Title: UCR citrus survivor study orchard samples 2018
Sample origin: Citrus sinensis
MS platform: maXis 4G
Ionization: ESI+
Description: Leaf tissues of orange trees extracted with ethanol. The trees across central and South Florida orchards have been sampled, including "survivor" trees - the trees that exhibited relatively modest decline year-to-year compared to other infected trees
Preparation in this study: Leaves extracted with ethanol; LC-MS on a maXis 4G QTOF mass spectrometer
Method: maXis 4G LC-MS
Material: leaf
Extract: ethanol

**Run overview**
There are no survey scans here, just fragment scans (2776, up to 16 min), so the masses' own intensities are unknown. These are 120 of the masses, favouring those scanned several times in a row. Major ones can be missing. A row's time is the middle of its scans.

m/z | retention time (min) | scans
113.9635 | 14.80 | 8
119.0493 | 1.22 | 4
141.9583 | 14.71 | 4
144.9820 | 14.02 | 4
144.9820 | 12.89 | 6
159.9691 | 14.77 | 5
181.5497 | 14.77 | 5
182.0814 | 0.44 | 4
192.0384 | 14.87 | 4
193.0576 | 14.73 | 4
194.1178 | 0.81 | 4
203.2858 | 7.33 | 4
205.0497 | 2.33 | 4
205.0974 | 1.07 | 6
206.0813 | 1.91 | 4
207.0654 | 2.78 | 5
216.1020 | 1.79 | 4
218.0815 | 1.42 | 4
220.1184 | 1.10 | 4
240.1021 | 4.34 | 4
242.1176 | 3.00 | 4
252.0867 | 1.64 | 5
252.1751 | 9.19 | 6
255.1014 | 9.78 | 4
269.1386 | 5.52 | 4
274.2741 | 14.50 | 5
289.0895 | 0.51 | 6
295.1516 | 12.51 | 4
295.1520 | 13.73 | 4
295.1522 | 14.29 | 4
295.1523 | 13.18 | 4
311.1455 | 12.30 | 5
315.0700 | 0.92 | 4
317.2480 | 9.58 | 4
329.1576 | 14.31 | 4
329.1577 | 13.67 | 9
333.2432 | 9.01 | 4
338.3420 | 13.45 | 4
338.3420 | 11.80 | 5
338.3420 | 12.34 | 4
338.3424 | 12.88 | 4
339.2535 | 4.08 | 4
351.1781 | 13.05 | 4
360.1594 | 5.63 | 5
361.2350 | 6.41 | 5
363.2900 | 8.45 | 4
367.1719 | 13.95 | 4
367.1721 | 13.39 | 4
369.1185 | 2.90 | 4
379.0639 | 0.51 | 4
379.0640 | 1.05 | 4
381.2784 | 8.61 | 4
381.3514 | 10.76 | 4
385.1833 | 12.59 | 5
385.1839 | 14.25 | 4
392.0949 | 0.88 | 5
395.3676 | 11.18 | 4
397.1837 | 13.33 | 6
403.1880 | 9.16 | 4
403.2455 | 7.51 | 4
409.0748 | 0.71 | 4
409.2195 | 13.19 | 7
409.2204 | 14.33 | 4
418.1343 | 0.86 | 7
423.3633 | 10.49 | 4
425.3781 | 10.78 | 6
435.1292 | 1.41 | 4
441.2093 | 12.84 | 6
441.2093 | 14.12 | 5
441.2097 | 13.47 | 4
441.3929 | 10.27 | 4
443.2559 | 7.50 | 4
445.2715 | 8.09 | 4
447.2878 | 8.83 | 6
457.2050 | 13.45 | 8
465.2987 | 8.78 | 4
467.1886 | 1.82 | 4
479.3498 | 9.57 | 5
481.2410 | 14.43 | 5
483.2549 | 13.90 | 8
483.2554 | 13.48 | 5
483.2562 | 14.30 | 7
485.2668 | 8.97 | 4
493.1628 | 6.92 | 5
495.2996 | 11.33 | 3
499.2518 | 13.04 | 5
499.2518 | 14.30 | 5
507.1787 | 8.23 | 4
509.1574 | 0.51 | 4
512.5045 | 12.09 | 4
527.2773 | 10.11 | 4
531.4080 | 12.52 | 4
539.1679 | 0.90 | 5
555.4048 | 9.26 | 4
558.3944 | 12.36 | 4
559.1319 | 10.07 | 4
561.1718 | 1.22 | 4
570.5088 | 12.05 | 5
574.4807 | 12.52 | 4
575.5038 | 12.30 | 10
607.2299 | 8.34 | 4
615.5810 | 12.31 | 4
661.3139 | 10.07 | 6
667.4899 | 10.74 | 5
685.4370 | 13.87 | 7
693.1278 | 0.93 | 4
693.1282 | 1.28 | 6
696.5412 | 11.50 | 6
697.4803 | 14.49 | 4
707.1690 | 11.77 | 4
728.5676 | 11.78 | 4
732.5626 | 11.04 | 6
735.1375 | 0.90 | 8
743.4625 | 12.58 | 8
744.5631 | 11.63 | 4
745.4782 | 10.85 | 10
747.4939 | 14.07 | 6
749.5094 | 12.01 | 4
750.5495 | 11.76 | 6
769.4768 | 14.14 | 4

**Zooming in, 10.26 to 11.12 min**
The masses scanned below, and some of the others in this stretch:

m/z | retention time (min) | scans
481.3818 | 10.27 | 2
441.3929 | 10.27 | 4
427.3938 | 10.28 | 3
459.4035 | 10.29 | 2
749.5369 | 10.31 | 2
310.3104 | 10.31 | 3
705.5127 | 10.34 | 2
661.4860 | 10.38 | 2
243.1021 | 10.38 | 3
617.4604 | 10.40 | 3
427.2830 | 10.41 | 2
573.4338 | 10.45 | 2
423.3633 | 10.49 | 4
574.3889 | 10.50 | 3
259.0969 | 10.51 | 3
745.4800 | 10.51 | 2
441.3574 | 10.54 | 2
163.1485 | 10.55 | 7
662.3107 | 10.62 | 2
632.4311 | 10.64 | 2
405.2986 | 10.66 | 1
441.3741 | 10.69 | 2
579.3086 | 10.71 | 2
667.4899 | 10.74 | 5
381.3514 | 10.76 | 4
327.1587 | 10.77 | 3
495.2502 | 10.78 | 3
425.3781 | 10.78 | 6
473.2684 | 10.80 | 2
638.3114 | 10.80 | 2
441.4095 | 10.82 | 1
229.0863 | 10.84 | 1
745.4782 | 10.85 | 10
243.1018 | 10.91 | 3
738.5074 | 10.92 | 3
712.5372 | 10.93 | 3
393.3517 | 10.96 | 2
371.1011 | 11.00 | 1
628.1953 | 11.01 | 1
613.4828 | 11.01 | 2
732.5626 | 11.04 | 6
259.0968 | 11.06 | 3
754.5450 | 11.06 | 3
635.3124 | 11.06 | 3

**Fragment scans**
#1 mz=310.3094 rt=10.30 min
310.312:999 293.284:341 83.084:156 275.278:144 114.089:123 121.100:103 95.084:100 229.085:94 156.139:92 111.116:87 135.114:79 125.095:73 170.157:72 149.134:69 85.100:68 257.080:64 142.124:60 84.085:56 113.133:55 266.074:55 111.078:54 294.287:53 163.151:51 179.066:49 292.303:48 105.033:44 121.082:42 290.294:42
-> Probably FA 20:1 amide, C20H39NO, as [M+H]+.

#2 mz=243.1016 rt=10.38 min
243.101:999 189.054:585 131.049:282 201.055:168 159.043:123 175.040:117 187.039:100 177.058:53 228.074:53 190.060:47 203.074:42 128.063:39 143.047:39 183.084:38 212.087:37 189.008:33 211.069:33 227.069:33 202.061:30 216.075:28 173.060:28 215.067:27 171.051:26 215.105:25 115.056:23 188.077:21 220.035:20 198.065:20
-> The ion is C15H15O3+. (p = 1.00).
Peak formulas, by exact mass:
- 131.049 C9H7O+
- 159.043 C10H7O2+ (C5H8O lost)
- 173.060 C11H9O2+ (C4H6O lost)
- 187.039 C11H7O3+ (C4H8 lost)
- 189.054 C11H9O3+ (C4H6 lost)
- 201.055 C12H9O3+ (C3H6 lost)
- 243.101 C15H15O3+ precursor

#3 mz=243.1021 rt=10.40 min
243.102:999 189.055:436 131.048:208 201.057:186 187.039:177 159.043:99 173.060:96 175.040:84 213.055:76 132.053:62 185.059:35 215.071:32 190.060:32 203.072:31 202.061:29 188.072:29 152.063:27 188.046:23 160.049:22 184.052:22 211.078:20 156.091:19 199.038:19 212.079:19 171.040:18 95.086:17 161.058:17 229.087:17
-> The ion is C15H15O3+. (p = 1.00).
Peak formulas, by exact mass:
- 131.048 C9H7O+
- 159.043 C10H7O2+ (C5H8O lost)
- 173.060 C11H9O2+ (C4H6O lost)
- 175.040 C10H7O3+ (C5H8 lost)
- 185.059 C12H9O2+ (C3H6O lost)
- 187.039 C11H7O3+ (C4H8 lost)
- 189.055 C11H9O3+ (C4H6 lost)
- 213.055 C13H9O3+ (C2H6 lost)
- 243.102 C15H15O3+ precursor

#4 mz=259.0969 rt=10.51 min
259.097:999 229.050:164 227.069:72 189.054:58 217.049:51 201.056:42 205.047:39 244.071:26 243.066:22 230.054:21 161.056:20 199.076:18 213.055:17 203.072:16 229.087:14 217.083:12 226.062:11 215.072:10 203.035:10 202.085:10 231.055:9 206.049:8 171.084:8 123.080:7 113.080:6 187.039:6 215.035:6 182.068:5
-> Ion C15H15O4+, likely [M+H]+ of C15H14O4; structure open. (p = 0.90).
Chance of each structure for C15H14O4 [M+H]+:
- Xanthoxyletin, COc1c2c(cc3oc(=O)ccc13)OC(C)(C)C=C2, p=24%
- 5-Methoxyseselin, COc1cc2c(c3oc(=O)ccc13)C=CC(C)(C)O2, p=7%
- other, p=69%
Peak formulas, by exact mass:
- 123.080 C8H11O+
- 189.054 C11H9O3+ (C4H6O lost)
- 213.055 C13H9O3+ (C2H6O lost)
- 217.049 C12H9O4+ (C3H6 lost)
- 227.069 C14H11O3+ (CH4O lost)
- 229.050 C13H9O4+ (C2H6 lost)
- 243.066 C14H11O4+ (CH4 lost)
- 244.071 C14H12O4+•
- 259.097 C15H15O4+ precursor

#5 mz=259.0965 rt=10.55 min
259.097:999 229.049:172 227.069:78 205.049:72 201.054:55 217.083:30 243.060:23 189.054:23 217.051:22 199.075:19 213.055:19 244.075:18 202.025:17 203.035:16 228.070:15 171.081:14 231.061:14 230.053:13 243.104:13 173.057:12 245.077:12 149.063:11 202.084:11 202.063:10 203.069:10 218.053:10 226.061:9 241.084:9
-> Ion C15H15O4+, likely [M+H]+ of C15H14O4; structure open. (p = 0.91). Class: Coumarins and derivatives.
Chance of each structure for C15H14O4 [M+H]+:
- Xanthoxyletin, COc1c2c(cc3oc(=O)ccc13)OC(C)(C)C=C2, p=24%
- 5-Methoxyseselin, COc1cc2c(c3oc(=O)ccc13)C=CC(C)(C)O2, p=7%
- other, p=69%
Peak formulas, by exact mass:
- 171.081 C12H11O+ (C3H4O3 lost)
- 189.054 C11H9O3+ (C4H6O lost)
- 199.075 C13H11O2+ (C2H4O2 lost)
- 201.054 C12H9O3+ (C3H6O lost)
- 203.069 C12H11O3+ (C3H4O lost)
- 205.049 C11H9O4+ (C4H6 lost)
- 213.055 C13H9O3+ (C2H6O lost)
- 227.069 C14H11O3+ (CH4O lost)
- 229.049 C13H9O4+ (C2H6 lost)
- 259.097 C15H15O4+ precursor

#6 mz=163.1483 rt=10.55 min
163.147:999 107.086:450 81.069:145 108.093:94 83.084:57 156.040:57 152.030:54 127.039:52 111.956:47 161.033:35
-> The ion is C12H19+. (p = 0.99).
Peak formulas, by exact mass:
- 81.069 C6H9+ (C6H10 lost)
- 107.086 C8H11+ (C4H8 lost)
- 163.147 C12H19+ precursor

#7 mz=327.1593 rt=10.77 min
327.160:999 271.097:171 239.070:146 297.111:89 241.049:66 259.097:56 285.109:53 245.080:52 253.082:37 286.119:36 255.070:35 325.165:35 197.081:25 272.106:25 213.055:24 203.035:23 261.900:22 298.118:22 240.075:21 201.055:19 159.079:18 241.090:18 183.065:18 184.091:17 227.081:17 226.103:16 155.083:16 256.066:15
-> Ion C20H23O4+, likely [M+H]+ of C20H22O4; structure open. (p = 0.94).
Chance of each structure for C20H22O4 [M+H]+:
- Dentatin, C=CC(C)(C)c1c2c(c(OC)c3ccc(=O)oc13)C=CC(C)(C)O2, p=29%
- C=CC(C)(C)c1c(OC)c2c(c3ccc(=O)oc13)OC(C)(C)C=C2, p=17%
- other, p=54%
Peak formulas, by exact mass:
- 183.065 C9H11O4+
- 197.081 C10H13O4+
- 201.055 C12H9O3+
- 213.055 C13H9O3+
- 239.070 C15H11O3+ (C5H12O lost)
- 241.049 C14H9O4+ (C6H14 lost)
- 245.080 C14H13O4+ (C6H10 lost)
- 259.097 C15H15O4+ (C5H8 lost)
- 271.097 C16H15O4+ (C4H8 lost)
- 286.119 C17H18O4+•
- 297.111 C18H17O4+ (C2H6 lost)
- 327.160 C20H23O4+ precursor

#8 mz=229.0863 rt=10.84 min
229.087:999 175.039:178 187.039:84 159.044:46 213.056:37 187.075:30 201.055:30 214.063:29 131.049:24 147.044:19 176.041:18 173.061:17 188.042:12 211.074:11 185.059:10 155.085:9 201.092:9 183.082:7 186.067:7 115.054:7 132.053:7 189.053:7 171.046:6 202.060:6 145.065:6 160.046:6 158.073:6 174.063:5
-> The ion is C14H13O3+. (p = 1.00).
Peak formulas, by exact mass:
- 131.049 C9H7O+ (C5H6O2 lost)
- 147.044 C9H7O2+ (C5H6O lost)
- 155.085 C12H11+ (C2H2O3 lost)
- 159.044 C10H7O2+ (C4H6O lost)
- 175.039 C10H7O3+ (C4H6 lost)
- 185.059 C12H9O2+ (C2H4O lost)
- 187.039 C11H7O3+ (C3H6 lost)
- 187.075 C12H11O2+ (C2H2O lost)
- 201.055 C12H9O3+ (C2H4 lost)
- 201.092 C13H13O2+ (CO lost)
- 211.074 C14H11O2+ (H2O lost)
- 214.063 C13H10O3+•
- 229.087 C14H13O3+ precursor

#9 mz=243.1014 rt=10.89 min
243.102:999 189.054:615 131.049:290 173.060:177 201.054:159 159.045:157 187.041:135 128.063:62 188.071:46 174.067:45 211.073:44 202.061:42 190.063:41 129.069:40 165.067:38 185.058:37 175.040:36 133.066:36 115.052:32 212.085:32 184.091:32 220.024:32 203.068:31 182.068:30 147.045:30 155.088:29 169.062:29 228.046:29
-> The ion is C15H15O3+. (p = 1.00). Class: Coumarins and derivatives.
Peak formulas, by exact mass:
- 128.063 C10H8+•
- 129.069 C10H9+
- 131.049 C9H7O+
- 133.066 C9H9O+
- 147.045 C9H7O2+ (C6H8O lost)
- 159.045 C10H7O2+ (C5H8O lost)
- 173.060 C11H9O2+ (C4H6O lost)
- 185.058 C12H9O2+ (C3H6O lost)
- 189.054 C11H9O3+ (C4H6 lost)
- 201.054 C12H9O3+ (C3H6 lost)
- 243.102 C15H15O3+ precursor

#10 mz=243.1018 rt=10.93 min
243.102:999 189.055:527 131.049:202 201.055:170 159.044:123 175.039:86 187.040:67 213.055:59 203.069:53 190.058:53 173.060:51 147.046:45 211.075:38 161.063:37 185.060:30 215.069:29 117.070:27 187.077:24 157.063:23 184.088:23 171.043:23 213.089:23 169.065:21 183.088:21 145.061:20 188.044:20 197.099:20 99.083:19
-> The ion is C15H15O3+. (p = 1.00). Class: Coumarins and derivatives.
Peak formulas, by exact mass:
- 117.070 C9H9+
- 131.049 C9H7O+
- 159.044 C10H7O2+ (C5H8O lost)
- 169.065 C12H9O+ (C3H6O2 lost)
- 173.060 C11H9O2+ (C4H6O lost)
- 175.039 C10H7O3+ (C5H8 lost)
- 185.060 C12H9O2+ (C3H6O lost)
- 189.055 C11H9O3+ (C4H6 lost)
- 201.055 C12H9O3+ (C3H6 lost)
- 211.075 C14H11O2+ (CH4O lost)
- 213.055 C13H9O3+ (C2H6 lost)
- 215.069 C13H11O3+ (C2H4 lost)
- 243.102 C15H15O3+ precursor

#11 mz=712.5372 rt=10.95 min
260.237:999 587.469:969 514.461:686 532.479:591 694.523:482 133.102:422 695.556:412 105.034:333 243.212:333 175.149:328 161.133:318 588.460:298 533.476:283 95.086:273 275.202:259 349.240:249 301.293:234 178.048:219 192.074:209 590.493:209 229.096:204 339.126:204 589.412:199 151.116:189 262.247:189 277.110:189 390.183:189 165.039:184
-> The ion is C40H74NO9+. (p = 0.91).
Peak formulas, by exact mass:
- 95.086 C7H11+
- 105.034 C7H5O+
- 133.102 C10H13+
- 161.133 C12H17+
- 165.039 C5H9O6+
- 260.237 C18H30N+
- 277.110 C18H15NO2+•
- 349.240 C24H31NO+•
- 514.461 C34H60NO2+
- 533.476 C31H65O6+
- 587.469 C37H63O5+
- 590.493 C37H66O5+•
- 694.523 C40H72NO8+ (H2O lost)

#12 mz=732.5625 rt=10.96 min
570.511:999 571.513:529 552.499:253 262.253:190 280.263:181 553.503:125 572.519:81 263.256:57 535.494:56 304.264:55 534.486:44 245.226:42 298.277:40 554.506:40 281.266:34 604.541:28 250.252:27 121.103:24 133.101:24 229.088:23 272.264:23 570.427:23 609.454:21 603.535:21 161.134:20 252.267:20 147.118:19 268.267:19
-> Ion C40H78NO10+, likely [M+H]+ of C40H77NO10; structure open. (p = 0.94).
Peak formulas, by exact mass:
- 245.226 C18H29+
- 262.253 C18H32N+
- 280.263 C18H34NO+
- 304.264 C20H34NO+
- 534.486 C34H64NO3+
- 552.499 C34H66NO4+
- 570.511 C34H68NO5+

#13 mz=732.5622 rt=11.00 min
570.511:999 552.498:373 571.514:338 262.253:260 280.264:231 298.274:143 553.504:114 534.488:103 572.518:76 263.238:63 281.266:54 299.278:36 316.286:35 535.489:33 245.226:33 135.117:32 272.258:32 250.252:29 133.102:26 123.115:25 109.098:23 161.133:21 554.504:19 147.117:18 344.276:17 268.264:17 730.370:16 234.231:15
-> Ion C40H78NO10+, likely [M+H]+ of C40H77NO10; structure open. (p = 0.97).
Peak formulas, by exact mass:
- 262.253 C18H32N+
- 263.238 C18H31O+
- 280.264 C18H34NO+
- 298.274 C18H36NO2+
- 534.488 C34H64NO3+
- 552.498 C34H66NO4+
- 570.511 C34H68NO5+

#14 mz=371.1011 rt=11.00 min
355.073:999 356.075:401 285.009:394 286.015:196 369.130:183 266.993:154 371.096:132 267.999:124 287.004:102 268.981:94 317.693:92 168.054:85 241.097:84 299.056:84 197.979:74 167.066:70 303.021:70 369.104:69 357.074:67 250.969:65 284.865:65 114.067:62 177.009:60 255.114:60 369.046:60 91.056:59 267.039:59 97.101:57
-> Reads as siloxane background ion. (p = 0.95)

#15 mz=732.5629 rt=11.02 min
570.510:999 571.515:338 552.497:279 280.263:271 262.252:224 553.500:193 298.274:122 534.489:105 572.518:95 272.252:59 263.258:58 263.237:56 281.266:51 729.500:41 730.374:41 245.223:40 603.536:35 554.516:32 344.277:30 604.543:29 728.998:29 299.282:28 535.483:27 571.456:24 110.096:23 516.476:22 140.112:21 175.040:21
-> Ion C40H78NO10+, likely [M+H]+ of C40H77NO10; structure open. (p = 0.95).
Peak formulas, by exact mass:
- 262.252 C18H32N+
- 263.237 C18H31O+
- 280.263 C18H34NO+
- 298.274 C18H36NO2+
- 534.489 C34H64NO3+
- 552.497 C34H66NO4+
- 570.510 C34H68NO5+

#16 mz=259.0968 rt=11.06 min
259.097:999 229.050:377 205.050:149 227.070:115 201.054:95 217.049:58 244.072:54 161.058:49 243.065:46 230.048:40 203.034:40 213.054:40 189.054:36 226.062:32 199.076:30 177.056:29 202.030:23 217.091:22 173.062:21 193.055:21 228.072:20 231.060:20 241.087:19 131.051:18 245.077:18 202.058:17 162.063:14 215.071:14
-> The ion is C15H15O4+. (p = 1.00).
Peak formulas, by exact mass:
- 189.054 C11H9O3+ (C4H6O lost)
- 199.076 C13H11O2+ (C2H4O2 lost)
- 201.054 C12H9O3+ (C3H6O lost)
- 203.034 C11H7O4+ (C4H8 lost)
- 205.050 C11H9O4+ (C4H6 lost)
- 213.054 C13H9O3+ (C2H6O lost)
- 217.049 C12H9O4+ (C3H6 lost)
- 227.070 C14H11O3+ (CH4O lost)
- 229.050 C13H9O4+ (C2H6 lost)
- 241.087 C15H13O3+ (H2O lost)
- 243.065 C14H11O4+ (CH4 lost)
- 244.072 C14H12O4+•
- 259.097 C15H15O4+ precursor

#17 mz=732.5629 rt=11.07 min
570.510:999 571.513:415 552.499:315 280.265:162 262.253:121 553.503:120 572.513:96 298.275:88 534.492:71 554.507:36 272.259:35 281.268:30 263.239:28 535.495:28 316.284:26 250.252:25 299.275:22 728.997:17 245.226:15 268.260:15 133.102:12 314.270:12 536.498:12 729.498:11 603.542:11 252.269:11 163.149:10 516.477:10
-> Ion C40H78NO10+, likely [M+H]+ of C40H77NO10; structure open. (p = 0.99).
Peak formulas, by exact mass:
- 262.253 C18H32N+
- 298.275 C18H36NO2+
- 552.499 C34H66NO4+
- 570.510 C34H68NO5+

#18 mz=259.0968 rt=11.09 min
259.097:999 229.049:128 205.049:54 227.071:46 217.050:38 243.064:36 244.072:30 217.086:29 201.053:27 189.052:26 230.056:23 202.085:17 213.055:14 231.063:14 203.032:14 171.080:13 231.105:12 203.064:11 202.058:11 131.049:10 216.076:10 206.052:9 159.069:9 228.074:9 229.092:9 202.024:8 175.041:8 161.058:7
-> The ion is C15H15O4+. (p = 1.00). Class: Coumarins and derivatives.
Peak formulas, by exact mass:
- 131.049 C9H7O+
- 171.080 C12H11O+ (C3H4O3 lost)
- 205.049 C11H9O4+ (C4H6 lost)
- 213.055 C13H9O3+ (C2H6O lost)
- 217.050 C12H9O4+ (C3H6 lost)
- 217.086 C13H13O3+ (C2H2O lost)
- 227.071 C14H11O3+ (CH4O lost)
- 229.049 C13H9O4+ (C2H6 lost)
- 243.064 C14H11O4+ (CH4 lost)
- 244.072 C14H12O4+•
- 259.097 C15H15O4+ precursor

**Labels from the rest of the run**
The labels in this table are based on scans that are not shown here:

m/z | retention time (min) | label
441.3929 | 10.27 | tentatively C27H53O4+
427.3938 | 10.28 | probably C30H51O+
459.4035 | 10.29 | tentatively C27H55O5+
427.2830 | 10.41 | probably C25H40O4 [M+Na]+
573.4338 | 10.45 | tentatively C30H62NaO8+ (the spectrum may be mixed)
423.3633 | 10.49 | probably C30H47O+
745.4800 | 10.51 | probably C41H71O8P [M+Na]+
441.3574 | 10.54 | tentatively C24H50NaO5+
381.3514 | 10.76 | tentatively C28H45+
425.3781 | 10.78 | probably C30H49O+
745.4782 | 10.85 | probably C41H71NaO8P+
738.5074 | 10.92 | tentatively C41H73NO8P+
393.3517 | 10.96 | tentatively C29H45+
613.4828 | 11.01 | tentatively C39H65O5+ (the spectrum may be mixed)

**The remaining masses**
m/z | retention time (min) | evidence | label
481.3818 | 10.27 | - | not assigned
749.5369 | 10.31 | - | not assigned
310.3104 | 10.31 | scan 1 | likely FA 20:1 amide, C20H39NO [M+H]+
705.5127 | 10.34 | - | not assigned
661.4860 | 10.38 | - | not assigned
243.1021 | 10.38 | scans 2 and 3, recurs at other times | C15H15O3+ (perhaps background, or a peak's tail)
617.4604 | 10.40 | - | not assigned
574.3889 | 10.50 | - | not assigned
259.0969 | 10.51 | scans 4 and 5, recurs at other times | probably C15H14O4 [M+H]+ (perhaps background, or a peak's tail)
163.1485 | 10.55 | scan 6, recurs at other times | C12H19+ (perhaps background, or a peak's tail)
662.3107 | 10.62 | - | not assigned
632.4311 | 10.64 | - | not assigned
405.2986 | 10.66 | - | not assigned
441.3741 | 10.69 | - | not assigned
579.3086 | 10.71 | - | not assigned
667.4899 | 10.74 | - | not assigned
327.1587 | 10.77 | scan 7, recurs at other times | probably C20H22O4 [M+H]+ (perhaps background, or a peak's tail)
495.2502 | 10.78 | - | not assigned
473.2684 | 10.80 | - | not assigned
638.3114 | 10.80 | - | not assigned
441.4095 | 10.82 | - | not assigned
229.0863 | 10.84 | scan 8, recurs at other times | C14H13O3+ (perhaps background, or a peak's tail)
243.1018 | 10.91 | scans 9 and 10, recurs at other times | C15H15O3+ (perhaps background, or a peak's tail)
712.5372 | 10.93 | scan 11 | C40H74NO9+
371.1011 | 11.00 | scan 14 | probably a siloxane background ion
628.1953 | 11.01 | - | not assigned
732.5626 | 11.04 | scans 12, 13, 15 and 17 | probably C40H77NO10 [M+H]+
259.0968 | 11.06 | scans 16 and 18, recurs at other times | C15H15O4+ (perhaps background, or a peak's tail)
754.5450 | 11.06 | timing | probably [M+Na]+ of the molecule that gives 732.5626 (C40H77NO10)
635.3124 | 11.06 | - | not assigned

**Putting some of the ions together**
- At 11.04 min, 2 masses probably come from one molecule, C40H77NO10: 732.5626 [M+H]+ and 754.5450 [M+Na]+.